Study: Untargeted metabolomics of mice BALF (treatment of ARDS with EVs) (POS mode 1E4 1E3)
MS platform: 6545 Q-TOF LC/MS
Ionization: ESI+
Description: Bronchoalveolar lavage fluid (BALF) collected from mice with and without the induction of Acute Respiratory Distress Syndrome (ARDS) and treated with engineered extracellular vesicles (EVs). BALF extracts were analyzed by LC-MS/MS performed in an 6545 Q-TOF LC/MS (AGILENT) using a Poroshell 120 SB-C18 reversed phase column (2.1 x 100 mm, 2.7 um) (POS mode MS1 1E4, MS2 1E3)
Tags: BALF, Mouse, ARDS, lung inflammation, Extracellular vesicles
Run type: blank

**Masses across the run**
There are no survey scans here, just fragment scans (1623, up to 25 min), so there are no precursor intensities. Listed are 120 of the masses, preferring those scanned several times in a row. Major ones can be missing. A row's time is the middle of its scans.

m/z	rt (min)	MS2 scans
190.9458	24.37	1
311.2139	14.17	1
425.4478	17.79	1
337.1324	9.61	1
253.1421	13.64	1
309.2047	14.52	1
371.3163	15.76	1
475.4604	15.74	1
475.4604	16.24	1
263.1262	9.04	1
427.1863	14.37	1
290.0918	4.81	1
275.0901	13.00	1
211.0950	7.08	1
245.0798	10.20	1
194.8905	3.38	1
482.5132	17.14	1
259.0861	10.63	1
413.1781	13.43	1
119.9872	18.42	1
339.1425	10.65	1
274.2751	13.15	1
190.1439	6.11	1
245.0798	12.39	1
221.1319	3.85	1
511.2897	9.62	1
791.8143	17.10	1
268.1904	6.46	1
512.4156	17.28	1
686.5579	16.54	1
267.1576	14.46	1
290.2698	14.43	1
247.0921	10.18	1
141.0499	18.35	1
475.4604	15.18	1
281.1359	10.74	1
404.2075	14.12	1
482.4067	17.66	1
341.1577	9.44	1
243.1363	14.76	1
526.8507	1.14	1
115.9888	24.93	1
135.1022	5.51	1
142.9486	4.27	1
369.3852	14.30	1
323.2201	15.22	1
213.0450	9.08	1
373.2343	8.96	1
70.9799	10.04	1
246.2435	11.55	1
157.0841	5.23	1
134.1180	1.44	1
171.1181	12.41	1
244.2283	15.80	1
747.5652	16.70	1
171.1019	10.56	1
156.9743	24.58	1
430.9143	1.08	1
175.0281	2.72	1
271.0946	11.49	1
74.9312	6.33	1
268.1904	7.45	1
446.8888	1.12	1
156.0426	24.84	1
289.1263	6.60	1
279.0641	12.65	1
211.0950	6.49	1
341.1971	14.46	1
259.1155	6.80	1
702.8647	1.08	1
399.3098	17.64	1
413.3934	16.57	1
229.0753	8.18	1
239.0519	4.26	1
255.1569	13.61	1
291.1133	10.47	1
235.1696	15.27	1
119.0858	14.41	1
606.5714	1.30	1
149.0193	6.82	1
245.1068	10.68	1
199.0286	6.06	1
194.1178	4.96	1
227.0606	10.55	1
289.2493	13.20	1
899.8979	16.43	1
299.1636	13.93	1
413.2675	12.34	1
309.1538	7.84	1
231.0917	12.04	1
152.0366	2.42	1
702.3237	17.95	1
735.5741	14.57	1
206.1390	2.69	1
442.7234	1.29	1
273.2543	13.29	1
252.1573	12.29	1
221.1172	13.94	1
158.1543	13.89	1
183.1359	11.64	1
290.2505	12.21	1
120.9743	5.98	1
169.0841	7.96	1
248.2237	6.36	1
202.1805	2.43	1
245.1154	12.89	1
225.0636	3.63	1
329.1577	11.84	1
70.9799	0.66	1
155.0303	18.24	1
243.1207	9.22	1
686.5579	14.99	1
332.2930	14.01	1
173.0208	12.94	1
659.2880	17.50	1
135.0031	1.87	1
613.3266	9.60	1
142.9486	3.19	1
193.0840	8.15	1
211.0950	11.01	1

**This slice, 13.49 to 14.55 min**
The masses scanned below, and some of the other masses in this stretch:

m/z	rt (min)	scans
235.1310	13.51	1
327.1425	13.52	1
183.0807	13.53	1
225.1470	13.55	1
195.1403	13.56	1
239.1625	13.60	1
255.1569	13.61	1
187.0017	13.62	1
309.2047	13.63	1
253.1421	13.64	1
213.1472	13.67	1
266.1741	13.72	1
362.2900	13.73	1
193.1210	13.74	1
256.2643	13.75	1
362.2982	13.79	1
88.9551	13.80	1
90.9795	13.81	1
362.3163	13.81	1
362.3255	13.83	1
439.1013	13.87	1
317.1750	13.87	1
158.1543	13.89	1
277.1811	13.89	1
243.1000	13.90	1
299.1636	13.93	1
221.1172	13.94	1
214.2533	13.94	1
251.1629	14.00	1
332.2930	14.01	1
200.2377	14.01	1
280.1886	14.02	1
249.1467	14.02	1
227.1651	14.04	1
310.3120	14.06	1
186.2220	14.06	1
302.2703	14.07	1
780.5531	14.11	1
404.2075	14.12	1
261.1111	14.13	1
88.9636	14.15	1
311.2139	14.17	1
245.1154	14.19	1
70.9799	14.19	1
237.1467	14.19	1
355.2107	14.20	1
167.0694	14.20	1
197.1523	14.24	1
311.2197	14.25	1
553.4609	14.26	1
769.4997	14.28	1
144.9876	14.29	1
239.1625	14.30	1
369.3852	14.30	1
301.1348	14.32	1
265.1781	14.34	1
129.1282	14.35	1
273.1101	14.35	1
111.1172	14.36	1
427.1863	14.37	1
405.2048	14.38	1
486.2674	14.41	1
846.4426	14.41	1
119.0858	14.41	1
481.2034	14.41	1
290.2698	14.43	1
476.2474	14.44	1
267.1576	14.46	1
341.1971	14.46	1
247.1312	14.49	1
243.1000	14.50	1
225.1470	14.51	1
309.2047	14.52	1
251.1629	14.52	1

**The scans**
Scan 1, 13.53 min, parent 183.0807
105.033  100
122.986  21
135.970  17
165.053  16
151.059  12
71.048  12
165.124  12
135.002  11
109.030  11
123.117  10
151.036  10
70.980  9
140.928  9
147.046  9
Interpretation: Losses from the precursor: C6H6 to 105.033. Tentatively Benzophenone, O=C(c1ccccc1)c1ccccc1 (C13H10O, [M+H]+).

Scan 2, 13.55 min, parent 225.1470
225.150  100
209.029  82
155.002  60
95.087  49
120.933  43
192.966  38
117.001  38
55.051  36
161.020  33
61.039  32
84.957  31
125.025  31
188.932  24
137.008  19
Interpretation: Formula: undetermined. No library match.

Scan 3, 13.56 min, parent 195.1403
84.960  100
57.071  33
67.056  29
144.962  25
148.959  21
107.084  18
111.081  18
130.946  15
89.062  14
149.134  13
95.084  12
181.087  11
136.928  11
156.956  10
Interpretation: Losses from the precursor: CH2O2 to 149.134. Tentative composition C12H19O2+. This scan alone may not settle the call. Some main peaks are unassigned, so the spectrum may be mixed.

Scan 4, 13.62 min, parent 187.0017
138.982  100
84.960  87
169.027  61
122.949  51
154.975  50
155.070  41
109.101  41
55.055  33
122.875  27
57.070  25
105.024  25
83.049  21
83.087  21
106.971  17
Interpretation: Losses from the precursor: CH4O to 154.975. Formula: undetermined. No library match.

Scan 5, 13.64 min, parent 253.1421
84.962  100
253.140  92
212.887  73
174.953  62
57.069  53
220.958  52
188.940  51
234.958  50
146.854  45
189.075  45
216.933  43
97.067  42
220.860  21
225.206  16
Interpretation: Formula: undetermined. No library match.

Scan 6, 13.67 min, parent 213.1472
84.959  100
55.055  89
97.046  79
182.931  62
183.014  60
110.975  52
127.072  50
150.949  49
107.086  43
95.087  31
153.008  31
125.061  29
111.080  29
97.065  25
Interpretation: Formula: undetermined. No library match.

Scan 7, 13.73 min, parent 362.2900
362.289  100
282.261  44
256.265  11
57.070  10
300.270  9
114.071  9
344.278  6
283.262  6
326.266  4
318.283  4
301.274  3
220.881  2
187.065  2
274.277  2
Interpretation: Losses from the precursor: H2O to 344.278. Formula: undetermined. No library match.

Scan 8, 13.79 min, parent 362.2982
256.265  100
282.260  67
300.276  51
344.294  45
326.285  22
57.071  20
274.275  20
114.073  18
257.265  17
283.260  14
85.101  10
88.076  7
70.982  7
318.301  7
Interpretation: Formula: undetermined. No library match.

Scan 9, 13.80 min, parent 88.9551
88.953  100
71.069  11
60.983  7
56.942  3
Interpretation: Likely inorganic or metal-containing ion. This scan alone may not settle the call. (p = 0.68)

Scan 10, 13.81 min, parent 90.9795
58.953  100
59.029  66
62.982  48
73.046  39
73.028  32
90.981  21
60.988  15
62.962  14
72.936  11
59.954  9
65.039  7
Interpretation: Likely inorganic or metal-containing ion. (p = 0.80)

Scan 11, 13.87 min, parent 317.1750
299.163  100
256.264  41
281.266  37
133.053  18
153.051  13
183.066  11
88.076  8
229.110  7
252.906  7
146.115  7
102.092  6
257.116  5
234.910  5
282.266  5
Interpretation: Losses from the precursor: H2O to 299.163. Tentative composition C17H26NaO4+. This ion alone may not settle the call. (p = 0.75)

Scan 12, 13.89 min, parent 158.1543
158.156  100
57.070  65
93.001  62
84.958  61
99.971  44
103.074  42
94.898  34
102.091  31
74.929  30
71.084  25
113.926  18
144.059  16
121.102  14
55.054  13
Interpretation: Losses from the precursor: C4H8 to 102.091. Formula: undetermined. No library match.

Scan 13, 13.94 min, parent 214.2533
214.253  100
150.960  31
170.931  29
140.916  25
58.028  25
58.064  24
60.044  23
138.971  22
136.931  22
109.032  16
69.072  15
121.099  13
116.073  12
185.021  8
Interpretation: Tentative composition C14H32N+. Some main peaks are unassigned, so the spectrum may be mixed.

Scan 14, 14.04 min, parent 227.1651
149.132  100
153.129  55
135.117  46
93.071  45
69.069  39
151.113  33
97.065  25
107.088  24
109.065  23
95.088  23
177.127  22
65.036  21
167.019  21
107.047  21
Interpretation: Assigned ions: 153.129 C10H17O+, 149.132 C11H17+, 135.117 C10H15+, 93.071 C7H9+. The ion is C13H23O3+. (p = 1.00).
Chance of each structure for C13H22O3 [M+H]+: 0.24 Methyl dihydrojasmonate, CCCCCC1C(=O)CCC1CC(=O)OC; 0.10 methyl 2-[2-(3-methylbutyl)-3-oxocyclopentyl]acetate, COC(=O)CC1CCC(=O)C1CCC(C)C; 0.66 not listed

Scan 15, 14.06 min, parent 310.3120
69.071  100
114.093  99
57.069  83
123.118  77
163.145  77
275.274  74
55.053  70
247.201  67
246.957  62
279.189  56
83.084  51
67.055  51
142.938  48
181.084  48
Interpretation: Losses from the precursor: H2O + NH3 to 275.274. Fragments: 275.274 C20H35+, 123.118 C9H15+, 69.071 C5H9+, 57.069 C4H9+. Tentative composition C20H40NO+. Some main peaks are unassigned, so the spectrum may be mixed.

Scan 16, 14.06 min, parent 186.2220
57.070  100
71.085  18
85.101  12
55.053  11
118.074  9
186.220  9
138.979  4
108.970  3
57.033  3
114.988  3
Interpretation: The ion is C12H28N+. (p = 1.00) Likely class: Organonitrogen compounds.

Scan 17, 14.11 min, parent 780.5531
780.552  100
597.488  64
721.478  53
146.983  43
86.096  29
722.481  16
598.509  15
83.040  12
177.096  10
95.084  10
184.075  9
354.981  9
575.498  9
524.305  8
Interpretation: Losses from the precursor: C3H9N to 721.478. Fragment formulas: 721.478 C39H71NaO8P+, 86.096 C5H12N+. Probably PC 34:2, C42H80NO8P, as [M+Na]+. (p = 0.90)

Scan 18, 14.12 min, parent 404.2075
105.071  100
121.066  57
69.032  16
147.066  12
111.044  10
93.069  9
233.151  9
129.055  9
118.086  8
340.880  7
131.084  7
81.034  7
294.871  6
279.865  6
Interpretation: Fragment formulas: 121.066 C8H9O+, 105.071 C8H9+. C22H30NO6+; most likely C22H26O6 as [M+NH4]+. No structure assigned. (p = 0.92).
Chance of each structure for C22H26O6 [M+NH4]+: 0.27 Cc1ccc(C2OC3COC(c4ccc(C)cc4)OC3C(C(O)CO)O2)cc1; 0.09 Cc1ccc(C2OCC(C(O)C(O)C3COC(c4ccc(C)cc4)O3)O2)cc1; 0.04 Cc1ccccc1C1OC2COC(c3ccccc3C)OC2C(C(O)CO)O1; 0.03 Cc1ccc(C2OCC(C3OC(c4ccc(C)cc4)OC3C(O)CO)O2)cc1; 0.57 not listed

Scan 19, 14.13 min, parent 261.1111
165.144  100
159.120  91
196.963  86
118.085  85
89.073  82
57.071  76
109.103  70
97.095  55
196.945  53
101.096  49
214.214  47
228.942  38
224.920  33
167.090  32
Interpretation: Formula: undetermined. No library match.

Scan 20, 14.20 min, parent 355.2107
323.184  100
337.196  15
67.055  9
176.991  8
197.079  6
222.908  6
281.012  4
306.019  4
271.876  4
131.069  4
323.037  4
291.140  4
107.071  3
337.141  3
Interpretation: Losses from the precursor: CH4O to 323.184. Tentative composition C17H32NaO6+. This scan alone may not settle the call. (p = 0.72)

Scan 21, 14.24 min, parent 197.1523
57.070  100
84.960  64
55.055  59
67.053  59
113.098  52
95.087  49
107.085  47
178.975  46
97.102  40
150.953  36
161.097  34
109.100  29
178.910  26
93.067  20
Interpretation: Tentative composition C12H21O2+. This scan alone may not settle the call. (p = 0.68)

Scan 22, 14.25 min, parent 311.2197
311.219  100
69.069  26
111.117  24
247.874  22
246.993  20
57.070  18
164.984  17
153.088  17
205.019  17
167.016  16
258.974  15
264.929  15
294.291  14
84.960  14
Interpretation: Formula: undetermined. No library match.

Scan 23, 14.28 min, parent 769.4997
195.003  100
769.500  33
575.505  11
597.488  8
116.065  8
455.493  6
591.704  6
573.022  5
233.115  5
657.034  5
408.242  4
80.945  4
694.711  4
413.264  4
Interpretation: Tentative composition C40H75NaO10P+. (p = 0.58)

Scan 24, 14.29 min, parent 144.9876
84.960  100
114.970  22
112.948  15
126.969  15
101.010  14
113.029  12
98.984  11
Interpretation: Likely inorganic or metal-containing ion. (p = 0.80)

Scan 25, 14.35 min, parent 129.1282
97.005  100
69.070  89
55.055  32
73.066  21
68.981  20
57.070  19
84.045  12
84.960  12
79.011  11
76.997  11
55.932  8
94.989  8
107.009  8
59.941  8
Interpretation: Losses from the precursor: C4H8 to 73.066. Assigned product ions: 73.066 C4H9O+, 69.070 C5H9+, 57.070 C4H9+, 55.055 C4H7+. C8H17O+; most likely C8H16O as [M+H]+. No structure assigned. Some main peaks are unassigned, so the spectrum may be mixed.

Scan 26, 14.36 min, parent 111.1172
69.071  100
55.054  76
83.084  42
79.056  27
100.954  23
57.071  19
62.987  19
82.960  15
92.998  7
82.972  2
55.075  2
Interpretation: The ion is C8H15+. (p = 1.00)

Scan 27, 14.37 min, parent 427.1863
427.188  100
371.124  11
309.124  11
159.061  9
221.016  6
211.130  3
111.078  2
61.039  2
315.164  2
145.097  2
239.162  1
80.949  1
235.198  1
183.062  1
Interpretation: Losses from the precursor: C4H8 to 371.124. Formula: undetermined. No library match.

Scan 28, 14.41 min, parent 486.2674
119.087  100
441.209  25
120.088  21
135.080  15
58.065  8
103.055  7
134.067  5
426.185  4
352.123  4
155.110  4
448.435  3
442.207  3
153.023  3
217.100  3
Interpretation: Losses from the precursor: C2H7N to 441.209. Formula: undetermined. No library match.

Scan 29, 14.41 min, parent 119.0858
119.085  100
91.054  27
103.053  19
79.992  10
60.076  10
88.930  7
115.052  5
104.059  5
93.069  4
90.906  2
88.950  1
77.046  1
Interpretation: Fragment formulas: 103.053 C8H7+, 93.069 C7H9+, 91.054 C7H7+. The ion is C9H11+. (p = 1.00)

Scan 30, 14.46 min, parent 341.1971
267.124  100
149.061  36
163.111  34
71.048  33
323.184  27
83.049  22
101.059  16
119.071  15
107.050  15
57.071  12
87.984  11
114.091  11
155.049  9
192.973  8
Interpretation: C18H29O6+; most likely C18H28O6 as [M+H]+. No structure assigned. (p = 0.94). Likely class: Benzene and substituted derivatives.
Chance of each structure for C18H28O6 [M+H]+: 0.21 CC(C)(C)c1cc(CCC(=O)OCC(CO)(CO)CO)ccc1O (in silico); 0.79 not listed

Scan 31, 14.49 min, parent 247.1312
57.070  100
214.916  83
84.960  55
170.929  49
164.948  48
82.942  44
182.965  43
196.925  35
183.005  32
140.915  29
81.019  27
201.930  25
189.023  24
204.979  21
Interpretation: Tentative composition C13H20NaO3+. This ion alone may not settle the call. Some main peaks are unassigned, so the spectrum may be mixed.

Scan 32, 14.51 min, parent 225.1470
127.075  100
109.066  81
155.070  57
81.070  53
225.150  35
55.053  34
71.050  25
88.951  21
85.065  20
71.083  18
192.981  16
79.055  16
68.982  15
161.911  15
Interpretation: Tentative composition C13H21O3+. This scan alone may not settle the call. (p = 0.82).
Chance of each structure for C13H20O3 [M+H]+: 0.10 4-[(3S)-1,4-dioxaspiro[4.5]decan-3-yl]cyclopent-2-en-1-ol, OC1C=CC(C2COC3(CCCCC3)O2)C1; 0.04 C1=CCC(C2COC3(CCCCC3)O2)OC1; 0.04 1-[(3S)-1,4-dioxaspiro[4.5]decan-3-yl]pent-4-en-2-one, C=CCC(=O)CC1COC2(CCCCC2)O1; 0.04 2-[(3S)-1,4-dioxaspiro[4.5]decan-3-yl]pent-4-enal, C=CCC(C=O)C1COC2(CCCCC2)O1; 0.78 not listed

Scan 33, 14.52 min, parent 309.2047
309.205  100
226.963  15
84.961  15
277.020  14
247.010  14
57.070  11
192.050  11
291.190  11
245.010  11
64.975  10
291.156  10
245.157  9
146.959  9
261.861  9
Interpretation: Formula: undetermined. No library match.

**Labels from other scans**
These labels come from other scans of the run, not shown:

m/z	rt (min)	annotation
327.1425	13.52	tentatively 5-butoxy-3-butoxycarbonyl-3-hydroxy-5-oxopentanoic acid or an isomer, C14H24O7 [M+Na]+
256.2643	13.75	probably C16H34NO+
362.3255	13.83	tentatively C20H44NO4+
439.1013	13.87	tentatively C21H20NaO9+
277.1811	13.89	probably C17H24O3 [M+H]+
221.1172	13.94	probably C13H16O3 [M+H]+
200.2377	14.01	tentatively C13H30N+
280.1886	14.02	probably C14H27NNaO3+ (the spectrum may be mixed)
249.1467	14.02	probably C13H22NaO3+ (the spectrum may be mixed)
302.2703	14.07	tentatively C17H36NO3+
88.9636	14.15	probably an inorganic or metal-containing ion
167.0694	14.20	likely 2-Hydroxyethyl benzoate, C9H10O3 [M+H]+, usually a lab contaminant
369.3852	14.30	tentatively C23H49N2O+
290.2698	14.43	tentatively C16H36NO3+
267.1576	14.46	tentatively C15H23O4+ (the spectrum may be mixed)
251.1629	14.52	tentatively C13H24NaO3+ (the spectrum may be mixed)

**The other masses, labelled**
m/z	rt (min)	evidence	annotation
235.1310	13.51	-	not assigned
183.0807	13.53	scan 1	tentatively Benzophenone, C13H10O [M+H]+, usually a lab contaminant
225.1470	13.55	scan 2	not assigned
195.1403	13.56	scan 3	tentatively C12H19O2+ (the spectrum may be mixed)
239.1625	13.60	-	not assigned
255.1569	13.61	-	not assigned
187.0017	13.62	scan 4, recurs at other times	not assigned (perhaps background, or a peak's tail)
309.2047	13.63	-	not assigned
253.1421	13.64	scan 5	not assigned
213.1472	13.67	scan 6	not assigned
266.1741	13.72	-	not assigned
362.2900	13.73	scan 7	not assigned
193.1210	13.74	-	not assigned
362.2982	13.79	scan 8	not assigned
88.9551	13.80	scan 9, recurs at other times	probably an inorganic or metal-containing ion (perhaps background, or a peak's tail)
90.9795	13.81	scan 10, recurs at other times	probably an inorganic or metal-containing ion (perhaps background, or a peak's tail)
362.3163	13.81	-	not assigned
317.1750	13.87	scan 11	tentatively C17H26NaO4+
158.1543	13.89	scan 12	not assigned
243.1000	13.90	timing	probably [M+Na]+ of the molecule that gives 221.1172 (C13H16O3)
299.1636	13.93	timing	probably [M+Na]+ of the molecule that gives 277.1811 (C17H24O3)
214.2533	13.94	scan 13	tentatively C14H32N+ (the spectrum may be mixed)
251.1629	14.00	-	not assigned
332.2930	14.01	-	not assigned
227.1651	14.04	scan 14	C13H23O3+
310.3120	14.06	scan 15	tentatively C20H40NO+ (the spectrum may be mixed)
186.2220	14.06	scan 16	C12H28N+
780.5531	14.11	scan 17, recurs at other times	likely PC 34:2, C42H80NO8P [M+Na]+ (perhaps background, or a peak's tail)
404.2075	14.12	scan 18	probably C22H26O6 [M+NH4]+
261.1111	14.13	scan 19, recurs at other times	not assigned (perhaps background, or a peak's tail)
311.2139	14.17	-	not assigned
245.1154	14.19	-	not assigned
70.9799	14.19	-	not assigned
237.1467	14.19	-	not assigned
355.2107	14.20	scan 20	tentatively C17H32NaO6+
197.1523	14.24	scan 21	tentatively C12H21O2+
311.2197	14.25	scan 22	not assigned
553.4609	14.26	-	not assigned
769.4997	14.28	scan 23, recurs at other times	tentatively C40H75NaO10P+ (perhaps background, or a peak's tail)
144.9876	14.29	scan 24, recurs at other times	probably an inorganic or metal-containing ion (perhaps background, or a peak's tail)
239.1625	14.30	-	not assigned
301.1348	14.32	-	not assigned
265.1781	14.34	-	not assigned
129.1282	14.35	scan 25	probably C8H16O [M+H]+ (the spectrum may be mixed)
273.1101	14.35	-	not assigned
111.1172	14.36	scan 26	C8H15+
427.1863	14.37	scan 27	not assigned
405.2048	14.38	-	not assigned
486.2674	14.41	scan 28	not assigned
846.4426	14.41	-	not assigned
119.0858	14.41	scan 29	C9H11+
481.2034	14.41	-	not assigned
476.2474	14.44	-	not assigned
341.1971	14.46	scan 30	probably C18H28O6 [M+H]+
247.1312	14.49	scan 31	tentatively C13H20NaO3+ (the spectrum may be mixed)
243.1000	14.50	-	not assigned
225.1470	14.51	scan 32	tentatively C13H21O3+
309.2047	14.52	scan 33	not assigned

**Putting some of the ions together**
- At 13.89 min, 2 masses probably come from one molecule, C17H24O3: 277.1811 [M+H]+ and 299.1636 [M+Na]+.
- At 13.94 min, 2 masses probably come from one molecule, C13H16O3: 221.1172 [M+H]+ and 243.1000 [M+Na]+.